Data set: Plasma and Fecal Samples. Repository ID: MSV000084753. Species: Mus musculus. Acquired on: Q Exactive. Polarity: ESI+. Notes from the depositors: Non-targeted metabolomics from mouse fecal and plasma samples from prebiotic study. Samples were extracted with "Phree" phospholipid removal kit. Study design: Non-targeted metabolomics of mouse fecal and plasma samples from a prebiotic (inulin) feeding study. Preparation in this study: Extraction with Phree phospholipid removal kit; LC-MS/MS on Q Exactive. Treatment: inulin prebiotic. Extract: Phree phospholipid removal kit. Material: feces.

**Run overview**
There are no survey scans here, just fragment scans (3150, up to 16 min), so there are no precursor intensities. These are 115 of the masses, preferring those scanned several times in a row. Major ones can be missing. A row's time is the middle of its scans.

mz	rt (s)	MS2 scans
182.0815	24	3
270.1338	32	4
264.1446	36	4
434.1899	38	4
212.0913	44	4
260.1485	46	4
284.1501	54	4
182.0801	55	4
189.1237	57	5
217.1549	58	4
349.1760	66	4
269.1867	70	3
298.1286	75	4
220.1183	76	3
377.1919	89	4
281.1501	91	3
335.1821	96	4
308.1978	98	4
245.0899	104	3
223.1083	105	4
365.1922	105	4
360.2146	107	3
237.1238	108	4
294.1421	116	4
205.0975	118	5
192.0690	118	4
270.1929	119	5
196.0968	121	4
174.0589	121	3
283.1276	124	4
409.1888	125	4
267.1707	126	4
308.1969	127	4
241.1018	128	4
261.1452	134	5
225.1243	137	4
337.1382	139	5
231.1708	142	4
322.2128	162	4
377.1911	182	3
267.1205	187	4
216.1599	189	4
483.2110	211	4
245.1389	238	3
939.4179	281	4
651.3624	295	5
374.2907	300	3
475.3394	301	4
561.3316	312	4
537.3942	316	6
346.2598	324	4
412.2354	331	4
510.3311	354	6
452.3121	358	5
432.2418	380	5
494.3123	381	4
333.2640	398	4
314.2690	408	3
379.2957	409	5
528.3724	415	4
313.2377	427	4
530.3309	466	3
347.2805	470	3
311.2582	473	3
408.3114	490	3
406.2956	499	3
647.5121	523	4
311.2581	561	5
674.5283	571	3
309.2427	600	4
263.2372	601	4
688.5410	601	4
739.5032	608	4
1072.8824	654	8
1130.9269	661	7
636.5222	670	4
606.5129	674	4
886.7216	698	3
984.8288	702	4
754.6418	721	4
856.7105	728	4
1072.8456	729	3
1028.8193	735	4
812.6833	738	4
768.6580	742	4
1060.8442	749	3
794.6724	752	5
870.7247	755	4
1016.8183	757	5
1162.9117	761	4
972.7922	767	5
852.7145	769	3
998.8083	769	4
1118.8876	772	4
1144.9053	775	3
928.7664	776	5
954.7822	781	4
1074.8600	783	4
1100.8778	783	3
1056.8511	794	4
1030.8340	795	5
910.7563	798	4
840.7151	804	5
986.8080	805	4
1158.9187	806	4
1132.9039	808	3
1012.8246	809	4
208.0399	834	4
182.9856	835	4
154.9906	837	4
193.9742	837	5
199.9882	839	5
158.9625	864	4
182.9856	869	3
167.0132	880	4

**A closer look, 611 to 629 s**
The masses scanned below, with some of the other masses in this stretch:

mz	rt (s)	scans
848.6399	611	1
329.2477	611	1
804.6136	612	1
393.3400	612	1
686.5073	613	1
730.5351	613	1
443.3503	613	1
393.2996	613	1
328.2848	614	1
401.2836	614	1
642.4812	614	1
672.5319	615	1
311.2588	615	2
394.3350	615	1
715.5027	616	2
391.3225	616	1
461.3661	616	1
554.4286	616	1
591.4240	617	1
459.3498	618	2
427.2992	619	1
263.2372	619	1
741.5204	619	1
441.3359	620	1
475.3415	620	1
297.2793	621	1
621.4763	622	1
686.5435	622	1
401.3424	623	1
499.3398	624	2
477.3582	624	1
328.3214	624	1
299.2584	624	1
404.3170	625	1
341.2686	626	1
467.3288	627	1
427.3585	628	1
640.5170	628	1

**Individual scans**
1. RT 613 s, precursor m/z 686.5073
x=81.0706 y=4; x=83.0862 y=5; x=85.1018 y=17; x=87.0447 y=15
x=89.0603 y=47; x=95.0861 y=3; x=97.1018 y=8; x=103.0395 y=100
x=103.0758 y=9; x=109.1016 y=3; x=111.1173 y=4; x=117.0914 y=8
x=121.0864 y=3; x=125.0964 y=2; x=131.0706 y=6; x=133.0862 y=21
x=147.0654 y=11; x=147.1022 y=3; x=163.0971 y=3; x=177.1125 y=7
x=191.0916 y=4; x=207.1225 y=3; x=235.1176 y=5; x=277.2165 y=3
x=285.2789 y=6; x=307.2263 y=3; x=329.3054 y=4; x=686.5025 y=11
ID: Likely formula C34H68O12 ([M+NH4]+, ion C34H72NO12+). (p = 0.92). Likely class: Carboxylic acids and derivatives.
Structure candidates for C34H68O12 [M+NH4]+, most likely first: CCCCCCCCCCCCCCOCCOCCOCCOCCOCCOCCOCCOCCOCCOCC(=O)O, p=0.43; something else, p=0.57
Fragment ions: m/z 686.5025 C34H72NO12+ precursor; m/z 285.2789 C18H37O2+; m/z 235.1176 C10H19O6+; m/z 191.0916 C8H15O5+; m/z 177.1125 C8H17O4+; m/z 147.0654 C6H11O4+; m/z 133.0862 C6H13O3+; m/z 131.0706 C6H11O3+; m/z 117.0914 C6H13O2+; m/z 111.1173 C8H15+; m/z 103.0758 C5H11O2+; m/z 103.0395 C4H7O3+; m/z 97.1018 C7H13+; m/z 89.0603 C4H9O2+; m/z 87.0447 C4H7O2+; m/z 85.1018 C6H13+; m/z 83.0862 C6H11+

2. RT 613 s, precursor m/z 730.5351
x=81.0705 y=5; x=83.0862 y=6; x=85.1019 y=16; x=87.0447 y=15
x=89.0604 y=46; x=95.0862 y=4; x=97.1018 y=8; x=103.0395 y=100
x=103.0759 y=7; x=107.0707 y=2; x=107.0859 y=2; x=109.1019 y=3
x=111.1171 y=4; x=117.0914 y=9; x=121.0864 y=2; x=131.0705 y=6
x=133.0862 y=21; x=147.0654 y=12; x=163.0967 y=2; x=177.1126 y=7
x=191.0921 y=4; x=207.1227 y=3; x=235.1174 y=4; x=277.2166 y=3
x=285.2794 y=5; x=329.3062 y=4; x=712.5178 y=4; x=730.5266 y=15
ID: Tentatively CCCCCCCCCCCCCCOCCOCCOCCOCCOCCOCCOCCOCCOCCOCCOCC(=O)O or a related isomer (C36H72O13, [M+NH4]+). (p = 0.51).
Structure candidates for C36H72O13 [M+NH4]+, most likely first: CCCCCCCCCCCCCCOCCOCCOCCOCCOCCOCCOCCOCCOCCOCCOCC(=O)O, p=0.38; something else, p=0.62
Fragment ions: m/z 730.5266 C36H76NO13+ precursor; m/z 285.2794 C18H37O2+; m/z 235.1174 C10H19O6+; m/z 191.0921 C8H15O5+; m/z 177.1126 C8H17O4+; m/z 147.0654 C6H11O4+; m/z 133.0862 C6H13O3+; m/z 131.0705 C6H11O3+; m/z 117.0914 C6H13O2+; m/z 111.1171 C8H15+; m/z 103.0759 C5H11O2+; m/z 103.0395 C4H7O3+; m/z 97.1018 C7H13+; m/z 95.0862 C7H11+; m/z 89.0604 C4H9O2+; m/z 87.0447 C4H7O2+; m/z 85.1019 C6H13+; m/z 83.0862 C6H11+; m/z 81.0705 C6H9+

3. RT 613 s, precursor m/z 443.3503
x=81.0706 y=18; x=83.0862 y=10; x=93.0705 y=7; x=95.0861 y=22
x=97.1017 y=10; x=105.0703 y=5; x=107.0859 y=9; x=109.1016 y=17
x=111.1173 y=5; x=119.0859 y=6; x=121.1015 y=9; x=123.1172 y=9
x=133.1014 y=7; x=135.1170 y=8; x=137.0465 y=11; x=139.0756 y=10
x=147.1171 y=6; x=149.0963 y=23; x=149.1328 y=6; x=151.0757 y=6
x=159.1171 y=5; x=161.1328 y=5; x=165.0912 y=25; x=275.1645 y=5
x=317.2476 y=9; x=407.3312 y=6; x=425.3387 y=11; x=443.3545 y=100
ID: Best ion formula, uncertain: C29H47O3+. A better scan would help confirm this. (p = 0.86).
Fragment ions: m/z 443.3545 C29H47O3+ precursor; m/z 407.3312 C29H43O+ (loss of 2 H2O); m/z 317.2476 C21H33O2+; m/z 275.1645 C17H23O3+; m/z 165.0912 C10H13O2+; m/z 161.1328 C12H17+; m/z 159.1171 C12H15+; m/z 151.0757 C9H11O2+; m/z 149.1328 C11H17+; m/z 149.0963 C10H13O+; m/z 147.1171 C11H15+; m/z 139.0756 C8H11O2+; m/z 135.1170 C10H15+; m/z 133.1014 C10H13+; m/z 123.1172 C9H15+; m/z 121.1015 C9H13+; m/z 119.0859 C9H11+; m/z 111.1173 C8H15+; m/z 109.1016 C8H13+; m/z 107.0859 C8H11+; m/z 105.0703 C8H9+; m/z 97.1017 C7H13+; m/z 95.0861 C7H11+; m/z 93.0705 C7H9+; m/z 83.0862 C6H11+; m/z 81.0706 C6H9+

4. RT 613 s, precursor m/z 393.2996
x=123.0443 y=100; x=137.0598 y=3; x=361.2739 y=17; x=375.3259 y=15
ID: Likely formula C24H40O4 ([M+H]+, ion C24H41O4+). (p = 0.92).
Structure candidates for C24H40O4 [M+H]+, most likely first: COC(=O)CCCCCCCCCCCCCCCCc1cc(O)cc(O)c1 (in silico), p=0.13; something else, p=0.87
Fragment ions: m/z 361.2739 C23H37O3+ (loss of CH4O); m/z 123.0443 C7H7O2+

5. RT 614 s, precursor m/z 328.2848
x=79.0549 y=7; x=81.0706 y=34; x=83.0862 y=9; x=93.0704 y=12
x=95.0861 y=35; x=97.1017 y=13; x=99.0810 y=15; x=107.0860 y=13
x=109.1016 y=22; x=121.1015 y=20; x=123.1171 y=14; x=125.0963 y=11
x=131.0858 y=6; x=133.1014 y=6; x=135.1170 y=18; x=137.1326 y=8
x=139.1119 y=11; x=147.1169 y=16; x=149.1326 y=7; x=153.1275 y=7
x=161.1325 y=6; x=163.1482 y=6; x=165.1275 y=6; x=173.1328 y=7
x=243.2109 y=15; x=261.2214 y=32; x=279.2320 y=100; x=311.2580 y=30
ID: Likely formula C19H34O3 ([M+NH4]+, ion C19H38NO3+). (p = 0.91).
Fragment ions: m/z 311.2580 C19H35O3+ (loss of NH3); m/z 279.2320 C18H31O2+; m/z 261.2214 C18H29O+; m/z 243.2109 C18H27+; m/z 173.1328 C13H17+; m/z 165.1275 C11H17O+; m/z 163.1482 C12H19+; m/z 161.1325 C12H17+; m/z 153.1275 C10H17O+; m/z 149.1326 C11H17+; m/z 147.1169 C11H15+; m/z 139.1119 C9H15O+; m/z 137.1326 C10H17+; m/z 135.1170 C10H15+; m/z 133.1014 C10H13+; m/z 131.0858 C10H11+; m/z 125.0963 C8H13O+; m/z 123.1171 C9H15+; m/z 121.1015 C9H13+; m/z 109.1016 C8H13+; m/z 107.0860 C8H11+; m/z 99.0810 C6H11O+; m/z 97.1017 C7H13+; m/z 95.0861 C7H11+; m/z 93.0704 C7H9+; m/z 83.0862 C6H11+; m/z 81.0706 C6H9+; m/z 79.0549 C6H7+

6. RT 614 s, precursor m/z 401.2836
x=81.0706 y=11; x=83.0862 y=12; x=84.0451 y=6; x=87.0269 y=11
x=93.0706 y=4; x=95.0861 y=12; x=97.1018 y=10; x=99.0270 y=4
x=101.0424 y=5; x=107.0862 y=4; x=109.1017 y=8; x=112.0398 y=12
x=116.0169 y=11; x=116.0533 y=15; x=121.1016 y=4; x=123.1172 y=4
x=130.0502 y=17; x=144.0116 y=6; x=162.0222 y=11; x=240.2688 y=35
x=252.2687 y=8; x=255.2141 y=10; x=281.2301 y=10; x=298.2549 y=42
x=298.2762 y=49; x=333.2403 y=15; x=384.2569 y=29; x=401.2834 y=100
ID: Likely formula C21H40N2O3S ([M+H]+, ion C21H41N2O3S+). (p = 0.84).
Structure candidates for C21H40N2O3S [M+H]+, most likely first: CCCCCCCCCCCCCCCC1NC(C(=O)NCC(=O)O)CS1 (in silico), p=0.19; something else, p=0.81
Fragment ions: m/z 401.2834 C21H41N2O3S+ precursor; m/z 384.2569 C21H38NO3S+ (loss of NH3); m/z 298.2762 C18H36NO2+; m/z 298.2549 C21H32N+; m/z 281.2301 C18H33S+; m/z 255.2141 C16H31S+; m/z 252.2687 C17H34N+; m/z 240.2688 C16H34N+; m/z 162.0222 C5H8NO3S+; m/z 144.0116 C5H6NO2S+; m/z 130.0502 C5H8NO3+; m/z 123.1172 C9H15+; m/z 121.1016 C9H13+; m/z 116.0533 C5H10NS+; m/z 116.0169 C4H6NOS+; m/z 112.0398 C5H6NO2+; m/z 109.1017 C8H13+; m/z 107.0862 C8H11+; m/z 101.0424 C5H9S+; m/z 99.0270 C5H7S+; m/z 97.1018 C7H13+; m/z 95.0861 C7H11+; m/z 93.0706 C7H9+; m/z 87.0269 C4H7S+; m/z 84.0451 C4H6NO+; m/z 83.0862 C6H11+; m/z 81.0706 C6H9+

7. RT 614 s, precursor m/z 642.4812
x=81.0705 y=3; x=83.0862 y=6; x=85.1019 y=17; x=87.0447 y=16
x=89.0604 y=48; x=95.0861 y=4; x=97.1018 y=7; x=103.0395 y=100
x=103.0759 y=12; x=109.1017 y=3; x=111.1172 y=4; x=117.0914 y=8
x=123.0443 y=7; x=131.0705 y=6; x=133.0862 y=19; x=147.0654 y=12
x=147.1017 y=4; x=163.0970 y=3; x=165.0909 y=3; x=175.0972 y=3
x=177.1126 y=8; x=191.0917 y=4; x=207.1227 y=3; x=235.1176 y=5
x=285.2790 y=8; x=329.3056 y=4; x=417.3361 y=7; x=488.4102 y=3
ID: Tentatively CCCCCCCCCCCCCCOCCOCCOCCOCCOCCOCCOCCOCCOCC(=O)O or a related isomer (C32H64O11, [M+NH4]+). (p = 0.59). Likely class: Carboxylic acids and derivatives.
Fragment ions: m/z 329.3056 C20H41O3+; m/z 285.2790 C18H37O2+; m/z 235.1176 C10H19O6+; m/z 177.1126 C8H17O4+; m/z 147.1017 C7H15O3+; m/z 147.0654 C6H11O4+; m/z 133.0862 C6H13O3+; m/z 131.0705 C6H11O3+; m/z 123.0443 C7H7O2+; m/z 117.0914 C6H13O2+; m/z 111.1172 C8H15+; m/z 103.0759 C5H11O2+; m/z 103.0395 C4H7O3+; m/z 97.1018 C7H13+; m/z 95.0861 C7H11+; m/z 89.0604 C4H9O2+; m/z 87.0447 C4H7O2+; m/z 85.1019 C6H13+; m/z 83.0862 C6H11+

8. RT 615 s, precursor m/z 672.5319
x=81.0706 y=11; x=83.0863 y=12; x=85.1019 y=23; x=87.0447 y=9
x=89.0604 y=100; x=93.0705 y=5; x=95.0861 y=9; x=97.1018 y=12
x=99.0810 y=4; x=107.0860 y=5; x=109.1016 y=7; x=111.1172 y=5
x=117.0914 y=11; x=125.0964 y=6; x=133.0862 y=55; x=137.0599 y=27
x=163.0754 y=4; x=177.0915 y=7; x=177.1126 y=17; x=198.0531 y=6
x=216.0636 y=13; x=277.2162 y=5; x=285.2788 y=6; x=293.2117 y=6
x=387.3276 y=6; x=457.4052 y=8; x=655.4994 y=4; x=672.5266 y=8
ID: By mass alone: 133.0862 C6H13O3+, 125.0964 C8H13O+, 117.0914 C6H13O2+, 109.1016 C8H13+, 97.1018 C7H13+, 95.0861 C7H11+, 93.0705 C7H9+, 89.0604 C4H9O2+, 87.0447 C4H7O2+, 85.1019 C6H13+, 83.0863 C6H11+, 81.0706 C6H9+. No formula scored well. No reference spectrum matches.

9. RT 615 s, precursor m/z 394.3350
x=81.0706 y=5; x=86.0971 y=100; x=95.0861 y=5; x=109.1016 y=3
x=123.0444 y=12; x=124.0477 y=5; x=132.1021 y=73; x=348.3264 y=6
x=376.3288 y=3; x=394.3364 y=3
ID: Likely the lipid FA 18:2 amide of leucine (C24H43NO3, [M+H]+). (p = 0.87).
Fragment ions: m/z 394.3364 C24H44NO3+ precursor; m/z 348.3264 C23H42NO+ (loss of CH2O2); m/z 132.1021 C6H14NO2+; m/z 123.0444 C7H7O2+; m/z 95.0861 C7H11+; m/z 86.0971 C5H12N+; m/z 81.0706 C6H9+

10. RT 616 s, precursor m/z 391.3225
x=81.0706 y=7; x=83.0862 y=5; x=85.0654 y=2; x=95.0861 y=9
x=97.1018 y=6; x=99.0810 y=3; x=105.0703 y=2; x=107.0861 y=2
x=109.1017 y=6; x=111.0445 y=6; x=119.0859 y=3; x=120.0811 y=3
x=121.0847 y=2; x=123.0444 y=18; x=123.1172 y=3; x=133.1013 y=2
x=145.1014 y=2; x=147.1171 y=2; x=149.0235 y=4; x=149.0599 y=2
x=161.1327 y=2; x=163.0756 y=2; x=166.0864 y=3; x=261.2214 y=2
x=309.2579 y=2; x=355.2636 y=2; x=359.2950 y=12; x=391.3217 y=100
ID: By mass alone: 161.1327 C12H17+, 147.1171 C11H15+, 145.1014 C11H13+, 133.1013 C10H13+, 123.1172 C9H15+, 123.0444 C7H7O2+, 120.0811 C8H10N+, 119.0859 C9H11+, 111.0445 C6H7O2+, 109.1017 C8H13+, 107.0861 C8H11+, 105.0703 C8H9+, 99.0810 C6H11O+, 97.1018 C7H13+, 95.0861 C7H11+, 85.0654 C5H9O+, 83.0862 C6H11+, 81.0706 C6H9+. No formula scored well. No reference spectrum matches.

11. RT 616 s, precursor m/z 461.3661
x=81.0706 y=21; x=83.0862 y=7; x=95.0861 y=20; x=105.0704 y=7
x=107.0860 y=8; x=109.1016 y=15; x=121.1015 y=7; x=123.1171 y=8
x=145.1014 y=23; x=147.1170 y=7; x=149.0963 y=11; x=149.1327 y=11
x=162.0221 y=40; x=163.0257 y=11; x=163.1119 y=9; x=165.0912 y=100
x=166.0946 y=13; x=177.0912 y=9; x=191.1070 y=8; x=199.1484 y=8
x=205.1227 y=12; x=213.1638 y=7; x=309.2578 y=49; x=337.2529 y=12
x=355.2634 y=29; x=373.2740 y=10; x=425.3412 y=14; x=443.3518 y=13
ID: By mass alone: 149.1327 C11H17+, 147.1170 C11H15+, 145.1014 C11H13+, 123.1171 C9H15+, 121.1015 C9H13+, 109.1016 C8H13+, 107.0860 C8H11+, 105.0704 C8H9+, 95.0861 C7H11+, 83.0862 C6H11+, 81.0706 C6H9+. No formula scored well. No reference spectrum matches.

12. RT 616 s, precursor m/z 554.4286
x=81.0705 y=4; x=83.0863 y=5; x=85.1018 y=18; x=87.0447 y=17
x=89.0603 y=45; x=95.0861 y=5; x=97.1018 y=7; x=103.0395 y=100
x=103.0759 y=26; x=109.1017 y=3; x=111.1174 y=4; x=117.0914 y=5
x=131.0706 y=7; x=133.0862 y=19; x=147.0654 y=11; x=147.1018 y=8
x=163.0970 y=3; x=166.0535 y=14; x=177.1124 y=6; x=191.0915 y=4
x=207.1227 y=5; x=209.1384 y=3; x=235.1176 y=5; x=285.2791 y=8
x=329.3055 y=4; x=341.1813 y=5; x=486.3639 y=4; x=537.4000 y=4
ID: Likely CCCCCCCCCCCCCCOCCOCCOCCOCCOCCOCCOCC(=O)O or a close isomer (C28H56O9, [M+NH4]+). (p = 0.71). Likely class: Carboxylic acids and derivatives.
Fragment ions: m/z 537.4000 C28H57O9+ (loss of NH3); m/z 341.1813 C14H29O9+; m/z 329.3055 C20H41O3+; m/z 285.2791 C18H37O2+; m/z 235.1176 C10H19O6+; m/z 207.1227 C9H19O5+; m/z 191.0915 C8H15O5+; m/z 177.1124 C8H17O4+; m/z 147.1018 C7H15O3+; m/z 147.0654 C6H11O4+; m/z 133.0862 C6H13O3+; m/z 131.0706 C6H11O3+; m/z 117.0914 C6H13O2+; m/z 111.1174 C8H15+; m/z 103.0759 C5H11O2+; m/z 103.0395 C4H7O3+; m/z 97.1018 C7H13+; m/z 95.0861 C7H11+; m/z 89.0603 C4H9O2+; m/z 87.0447 C4H7O2+; m/z 85.1018 C6H13+; m/z 83.0863 C6H11+; m/z 81.0705 C6H9+

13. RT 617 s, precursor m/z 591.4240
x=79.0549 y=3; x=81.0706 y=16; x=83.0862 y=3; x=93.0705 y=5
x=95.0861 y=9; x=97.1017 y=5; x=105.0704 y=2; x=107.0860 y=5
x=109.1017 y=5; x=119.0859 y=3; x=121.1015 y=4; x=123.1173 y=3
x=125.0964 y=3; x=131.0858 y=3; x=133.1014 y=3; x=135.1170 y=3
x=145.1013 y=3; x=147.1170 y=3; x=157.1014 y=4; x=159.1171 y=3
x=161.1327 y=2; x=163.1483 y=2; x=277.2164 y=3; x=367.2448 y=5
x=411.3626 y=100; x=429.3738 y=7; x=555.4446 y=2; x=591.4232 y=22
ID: Tentatively CCC(CCC(C)C1CCC2C3C(=O)C=C4CC(OC5OC(CO)C(O)C(O)C5O)CCC4(C)C3CCC12C)C(C)C or a related isomer (C35H58O7, [M+H]+). (p = 0.56). Likely class: Steroids and steroid derivatives. A better scan would help confirm this.
Fragment ions: m/z 591.4232 C35H59O7+ precursor; m/z 429.3738 C29H49O2+; m/z 411.3626 C29H47O+; m/z 121.1015 C9H13+; m/z 109.1017 C8H13+; m/z 107.0860 C8H11+; m/z 97.1017 C7H13+; m/z 95.0861 C7H11+; m/z 93.0705 C7H9+; m/z 81.0706 C6H9+

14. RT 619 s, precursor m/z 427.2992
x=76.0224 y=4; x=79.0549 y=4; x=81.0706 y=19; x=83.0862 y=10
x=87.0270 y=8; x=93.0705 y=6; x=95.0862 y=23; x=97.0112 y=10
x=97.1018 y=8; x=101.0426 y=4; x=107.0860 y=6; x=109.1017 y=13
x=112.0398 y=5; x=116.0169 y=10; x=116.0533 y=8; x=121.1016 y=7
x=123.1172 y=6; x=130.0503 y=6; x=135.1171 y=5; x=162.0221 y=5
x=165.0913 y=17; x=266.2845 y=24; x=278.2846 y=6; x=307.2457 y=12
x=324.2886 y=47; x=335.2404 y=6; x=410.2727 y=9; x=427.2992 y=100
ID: Best ion formula, uncertain: C23H43N2O3S+. (p = 0.70).
Fragment ions: m/z 427.2992 C23H43N2O3S+ precursor; m/z 410.2727 C23H40NO3S+ (loss of NH3); m/z 335.2404 C21H35OS+ (loss of C2H8N2O2); m/z 307.2457 C20H35S+; m/z 278.2846 C19H36N+; m/z 266.2845 C18H36N+; m/z 165.0913 C10H13O2+; m/z 162.0221 C5H8NO3S+; m/z 135.1171 C10H15+; m/z 130.0503 C5H8NO3+; m/z 123.1172 C9H15+; m/z 121.1016 C9H13+; m/z 116.0533 C5H10NS+; m/z 116.0169 C4H6NOS+; m/z 112.0398 C5H6NO2+; m/z 109.1017 C8H13+; m/z 107.0860 C8H11+; m/z 101.0426 C5H9S+; m/z 97.1018 C7H13+; m/z 97.0112 C5H5S+; m/z 95.0862 C7H11+; m/z 93.0705 C7H9+; m/z 87.0270 C4H7S+; m/z 83.0862 C6H11+; m/z 81.0706 C6H9+; m/z 79.0549 C6H7+; m/z 76.0224 C2H6NS+

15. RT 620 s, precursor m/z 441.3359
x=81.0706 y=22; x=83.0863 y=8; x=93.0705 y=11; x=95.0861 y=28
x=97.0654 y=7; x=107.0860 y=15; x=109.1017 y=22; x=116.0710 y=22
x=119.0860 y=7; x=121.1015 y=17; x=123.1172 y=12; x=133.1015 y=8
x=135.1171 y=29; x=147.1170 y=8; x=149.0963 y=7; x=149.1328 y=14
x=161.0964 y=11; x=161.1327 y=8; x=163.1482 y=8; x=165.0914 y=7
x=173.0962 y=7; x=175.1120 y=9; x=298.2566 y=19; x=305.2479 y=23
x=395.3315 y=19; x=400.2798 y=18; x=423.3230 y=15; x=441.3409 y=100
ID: Neutral losses: CH2O2 to 395.3315. By mass alone: 163.1482 C12H19+, 161.1327 C12H17+, 149.1328 C11H17+, 147.1170 C11H15+, 135.1171 C10H15+, 133.1015 C10H13+, 123.1172 C9H15+, 121.1015 C9H13+, 119.0860 C9H11+, 116.0710 C5H10NO2+, 109.1017 C8H13+, 107.0860 C8H11+, 97.0654 C6H9O+, 95.0861 C7H11+, 93.0705 C7H9+, 83.0863 C6H11+, 81.0706 C6H9+. No formula scored well. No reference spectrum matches.

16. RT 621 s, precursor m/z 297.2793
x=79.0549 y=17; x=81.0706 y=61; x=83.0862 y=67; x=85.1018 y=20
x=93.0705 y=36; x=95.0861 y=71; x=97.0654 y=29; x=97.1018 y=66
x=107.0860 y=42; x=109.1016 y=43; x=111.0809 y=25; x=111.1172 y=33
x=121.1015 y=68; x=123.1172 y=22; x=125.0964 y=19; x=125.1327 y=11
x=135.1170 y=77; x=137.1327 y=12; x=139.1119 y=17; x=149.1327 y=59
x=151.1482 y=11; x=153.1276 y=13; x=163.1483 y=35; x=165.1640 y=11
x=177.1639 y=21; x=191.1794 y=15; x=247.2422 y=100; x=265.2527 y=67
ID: Likely formula C19H36O2 ([M+H]+, ion C19H37O2+). (p = 0.84). Likely class: Fatty Acyls.
Fragment ions: m/z 265.2527 C18H33O+ (loss of CH4O); m/z 247.2422 C18H31+; m/z 165.1640 C12H21+; m/z 163.1483 C12H19+; m/z 153.1276 C10H17O+; m/z 151.1482 C11H19+; m/z 149.1327 C11H17+; m/z 139.1119 C9H15O+; m/z 137.1327 C10H17+; m/z 135.1170 C10H15+; m/z 125.1327 C9H17+; m/z 125.0964 C8H13O+; m/z 123.1172 C9H15+; m/z 121.1015 C9H13+; m/z 111.1172 C8H15+; m/z 111.0809 C7H11O+; m/z 109.1016 C8H13+; m/z 107.0860 C8H11+; m/z 97.1018 C7H13+; m/z 97.0654 C6H9O+; m/z 95.0861 C7H11+; m/z 93.0705 C7H9+; m/z 85.1018 C6H13+; m/z 83.0862 C6H11+; m/z 81.0706 C6H9+; m/z 79.0549 C6H7+

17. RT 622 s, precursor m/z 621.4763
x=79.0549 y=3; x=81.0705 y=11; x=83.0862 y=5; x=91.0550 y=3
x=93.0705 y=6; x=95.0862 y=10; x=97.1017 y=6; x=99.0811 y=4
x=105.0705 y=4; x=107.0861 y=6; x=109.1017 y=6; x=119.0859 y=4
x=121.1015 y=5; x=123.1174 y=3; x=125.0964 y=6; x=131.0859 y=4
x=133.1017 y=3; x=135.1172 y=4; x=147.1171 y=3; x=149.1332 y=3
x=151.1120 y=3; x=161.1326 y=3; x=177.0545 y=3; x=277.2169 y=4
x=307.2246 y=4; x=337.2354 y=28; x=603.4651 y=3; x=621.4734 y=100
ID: By mass alone: 161.1326 C12H17+, 149.1332 C11H17+, 147.1171 C11H15+, 135.1172 C10H15+, 133.1017 C10H13+, 131.0859 C10H11+, 125.0964 C8H13O+, 123.1174 C9H15+, 121.1015 C9H13+, 119.0859 C9H11+, 109.1017 C8H13+, 107.0861 C8H11+, 105.0705 C8H9+, 99.0811 C6H11O+, 97.1017 C7H13+, 95.0862 C7H11+, 93.0705 C7H9+, 91.0550 C7H7+, 83.0862 C6H11+, 81.0705 C6H9+, 79.0549 C6H7+. No formula scored well. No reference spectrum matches.

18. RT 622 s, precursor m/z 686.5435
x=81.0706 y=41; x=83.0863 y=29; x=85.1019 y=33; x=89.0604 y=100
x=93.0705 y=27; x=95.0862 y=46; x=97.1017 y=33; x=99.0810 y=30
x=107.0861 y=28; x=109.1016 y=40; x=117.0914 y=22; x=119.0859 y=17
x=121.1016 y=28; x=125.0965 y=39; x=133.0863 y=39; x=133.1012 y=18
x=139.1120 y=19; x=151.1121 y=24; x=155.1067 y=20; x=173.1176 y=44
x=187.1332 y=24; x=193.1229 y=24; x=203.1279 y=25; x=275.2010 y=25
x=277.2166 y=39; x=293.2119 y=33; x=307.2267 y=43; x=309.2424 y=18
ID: Best ion formula, uncertain: C35H76NO11+. A better scan would help confirm this. (p = 0.68).
Structure candidates for C35H72O11 [M+NH4]+, most likely first: CCCCCCCCCCOCC(C)OCC(C)OCC(C)OCC(C)OCC(C)OCCOCCOCCOCCOCCO (in silico), p=0.14; something else, p=0.86
Fragment ions: m/z 309.2424 C19H33O3+; m/z 307.2267 C19H31O3+; m/z 293.2119 C18H29O3+; m/z 277.2166 C18H29O2+; m/z 275.2010 C18H27O2+; m/z 203.1279 C10H19O4+; m/z 193.1229 C12H17O2+; m/z 187.1332 C10H19O3+; m/z 173.1176 C9H17O3+; m/z 155.1067 C9H15O2+; m/z 151.1121 C10H15O+; m/z 139.1120 C9H15O+; m/z 133.1012 C10H13+; m/z 133.0863 C6H13O3+; m/z 125.0965 C8H13O+; m/z 121.1016 C9H13+; m/z 119.0859 C9H11+; m/z 117.0914 C6H13O2+; m/z 109.1016 C8H13+; m/z 107.0861 C8H11+; m/z 99.0810 C6H11O+; m/z 97.1017 C7H13+; m/z 95.0862 C7H11+; m/z 93.0705 C7H9+; m/z 89.0604 C4H9O2+; m/z 85.1019 C6H13+; m/z 83.0863 C6H11+; m/z 81.0706 C6H9+

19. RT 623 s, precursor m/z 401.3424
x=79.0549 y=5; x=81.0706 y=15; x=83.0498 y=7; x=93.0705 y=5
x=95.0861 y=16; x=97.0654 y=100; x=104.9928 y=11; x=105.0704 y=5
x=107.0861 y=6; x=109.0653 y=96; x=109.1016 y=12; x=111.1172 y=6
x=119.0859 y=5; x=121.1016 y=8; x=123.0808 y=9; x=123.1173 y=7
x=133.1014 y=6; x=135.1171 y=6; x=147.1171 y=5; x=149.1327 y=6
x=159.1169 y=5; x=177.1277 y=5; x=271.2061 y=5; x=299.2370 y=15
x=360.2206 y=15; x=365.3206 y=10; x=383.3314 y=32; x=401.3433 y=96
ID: Composition C27H45O2+; not identified further. (p = 0.99). Likely class: Steroids and steroid derivatives.
Fragment ions: m/z 401.3433 C27H45O2+ precursor; m/z 383.3314 C27H43O+ (loss of H2O); m/z 365.3206 C27H41+ (loss of 2 H2O); m/z 299.2370 C21H31O+; m/z 271.2061 C19H27O+; m/z 177.1277 C12H17O+; m/z 159.1169 C12H15+; m/z 149.1327 C11H17+; m/z 147.1171 C11H15+; m/z 135.1171 C10H15+; m/z 133.1014 C10H13+; m/z 123.1173 C9H15+; m/z 123.0808 C8H11O+; m/z 121.1016 C9H13+; m/z 119.0859 C9H11+; m/z 111.1172 C8H15+; m/z 109.1016 C8H13+; m/z 109.0653 C7H9O+; m/z 107.0861 C8H11+; m/z 105.0704 C8H9+; m/z 97.0654 C6H9O+; m/z 95.0861 C7H11+; m/z 93.0705 C7H9+; m/z 83.0498 C5H7O+; m/z 81.0706 C6H9+; m/z 79.0549 C6H7+

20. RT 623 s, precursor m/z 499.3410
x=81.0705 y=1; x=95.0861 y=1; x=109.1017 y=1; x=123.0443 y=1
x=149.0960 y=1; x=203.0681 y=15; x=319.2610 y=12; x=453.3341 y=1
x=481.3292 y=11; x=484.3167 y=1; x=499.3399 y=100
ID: Likely formula C29H48O5 ([M+Na]+, ion C29H48NaO5+). (p = 0.84). Likely class: Prenol lipids. This ion alone may not settle the call.
Fragment ions: m/z 499.3399 C29H48NaO5+ precursor; m/z 481.3292 C29H46NaO4+ (loss of H2O); m/z 453.3341 C28H46NaO3+ (loss of CH2O2); m/z 319.2610 C19H36NaO2+; m/z 203.0681 C10H12NaO3+; m/z 149.0960 C10H13O+; m/z 123.0443 C7H7O2+; m/z 109.1017 C8H13+; m/z 95.0861 C7H11+; m/z 81.0705 C6H9+

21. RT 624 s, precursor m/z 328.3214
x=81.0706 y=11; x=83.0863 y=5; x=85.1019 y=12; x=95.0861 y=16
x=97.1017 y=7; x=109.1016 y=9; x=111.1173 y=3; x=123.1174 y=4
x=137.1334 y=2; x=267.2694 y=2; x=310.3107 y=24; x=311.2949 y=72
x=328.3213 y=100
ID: Likely NAE 18:0, CCCCCCCCCCCCCCCCCC(=O)NCCO or a close isomer (C20H41NO2, [M+H]+). (p = 0.82). Likely class: Organonitrogen compounds.
Fragment ions: m/z 328.3213 C20H42NO2+ precursor; m/z 311.2949 C20H39O2+ (loss of NH3); m/z 310.3107 C20H40NO+ (loss of H2O); m/z 123.1174 C9H15+; m/z 111.1173 C8H15+; m/z 109.1016 C8H13+; m/z 97.1017 C7H13+; m/z 95.0861 C7H11+; m/z 85.1019 C6H13+; m/z 83.0863 C6H11+; m/z 81.0706 C6H9+

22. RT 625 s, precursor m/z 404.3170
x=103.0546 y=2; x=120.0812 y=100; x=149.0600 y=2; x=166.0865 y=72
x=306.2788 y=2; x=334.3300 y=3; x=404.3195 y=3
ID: C25H41NO3, seen as [M+H]+. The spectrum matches Phe-C16:0, CCCCCCCCCCCCCCCC(=O)NC(Cc1ccccc1)C(=O)O (MSI level 2). Alternative with the same formula: FA 16:0 amide of phenylalanine.
Fragment ions: m/z 404.3195 C25H42NO3+ precursor; m/z 166.0865 C9H12NO2+; m/z 149.0600 C9H9O2+; m/z 120.0812 C8H10N+; m/z 103.0546 C8H7+

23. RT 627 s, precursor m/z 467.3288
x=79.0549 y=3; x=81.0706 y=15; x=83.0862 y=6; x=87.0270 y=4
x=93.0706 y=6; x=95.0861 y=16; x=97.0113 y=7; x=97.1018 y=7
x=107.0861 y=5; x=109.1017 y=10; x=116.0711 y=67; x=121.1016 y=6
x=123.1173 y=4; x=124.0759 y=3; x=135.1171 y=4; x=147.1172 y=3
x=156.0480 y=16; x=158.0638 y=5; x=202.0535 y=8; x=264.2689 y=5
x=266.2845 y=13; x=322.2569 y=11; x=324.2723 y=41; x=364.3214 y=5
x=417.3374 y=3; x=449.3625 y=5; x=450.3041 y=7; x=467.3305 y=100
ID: Neutral losses: NH3 to 450.3041. By mass alone: 135.1171 C10H15+, 123.1173 C9H15+, 121.1016 C9H13+, 116.0711 C5H10NO2+, 109.1017 C8H13+, 107.0861 C8H11+, 97.1018 C7H13+, 95.0861 C7H11+, 93.0706 C7H9+, 83.0862 C6H11+, 81.0706 C6H9+. Ranked ion formulas (unconfirmed): C26H47N2O3S+, score 0.38. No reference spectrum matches.

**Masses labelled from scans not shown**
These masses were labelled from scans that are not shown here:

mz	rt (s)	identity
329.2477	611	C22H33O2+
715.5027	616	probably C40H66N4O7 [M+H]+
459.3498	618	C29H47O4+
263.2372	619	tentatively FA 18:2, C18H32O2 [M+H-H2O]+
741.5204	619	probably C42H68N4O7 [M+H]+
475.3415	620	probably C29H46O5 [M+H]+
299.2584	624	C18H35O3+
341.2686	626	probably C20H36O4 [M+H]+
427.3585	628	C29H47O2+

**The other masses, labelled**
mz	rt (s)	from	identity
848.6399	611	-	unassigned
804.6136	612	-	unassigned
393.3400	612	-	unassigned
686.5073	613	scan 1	probably C34H68O12 [M+NH4]+
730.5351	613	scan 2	tentatively CCCCCCCCCCCCCCOCCOCCOCCOCCOCCOCCOCCOCCOCCOCCOCC(=O)O or an isomer, C36H72O13 [M+NH4]+, usually a lab contaminant
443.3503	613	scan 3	tentatively C29H47O3+
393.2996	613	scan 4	probably C24H40O4 [M+H]+
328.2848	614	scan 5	probably C19H34O3 [M+NH4]+
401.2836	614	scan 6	probably C21H40N2O3S [M+H]+
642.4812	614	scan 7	tentatively CCCCCCCCCCCCCCOCCOCCOCCOCCOCCOCCOCCOCCOCC(=O)O or an isomer, C32H64O11 [M+NH4]+, usually a lab contaminant
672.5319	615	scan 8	unassigned
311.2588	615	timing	probably [M+H]+ of the molecule that gives 328.2848 (C19H34O3)
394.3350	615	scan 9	likely FA 18:2 amide of leucine, C24H43NO3 [M+H]+
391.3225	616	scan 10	unassigned
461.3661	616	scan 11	unassigned
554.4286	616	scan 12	likely CCCCCCCCCCCCCCOCCOCCOCCOCCOCCOCCOCC(=O)O or an isomer, C28H56O9 [M+NH4]+, usually a lab contaminant
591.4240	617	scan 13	tentatively CCC(CCC(C)C1CCC2C3C(=O)C=C4CC(OC5OC(CO)C(O)C(O)C5O)CCC4(C)C3CCC12C)C(C)C or an isomer, C35H58O7 [M+H]+
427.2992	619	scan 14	tentatively C23H43N2O3S+
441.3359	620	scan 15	unassigned
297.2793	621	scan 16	probably C19H36O2 [M+H]+
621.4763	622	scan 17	unassigned
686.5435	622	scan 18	tentatively C35H76NO11+
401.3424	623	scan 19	C27H45O2+
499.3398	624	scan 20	probably C29H48O5 [M+Na]+
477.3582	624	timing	probably [M+H]+ of the molecule that gives 499.3398 (C29H48O5)
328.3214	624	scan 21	likely NAE 18:0 or an isomer, C20H41NO2 [M+H]+
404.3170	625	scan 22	putatively Phe-C16:0 or an isomer, C25H41NO3 [M+H]+
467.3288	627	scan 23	unassigned
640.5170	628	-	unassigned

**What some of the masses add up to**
- At 614 s, 2 masses probably come from one molecule, C19H34O3: 328.2848 [M+NH4]+ and 311.2588 [M+H]+.
- At 624 s, 2 masses probably come from one molecule, C29H48O5: 499.3398 [M+Na]+ and 477.3582 [M+H]+.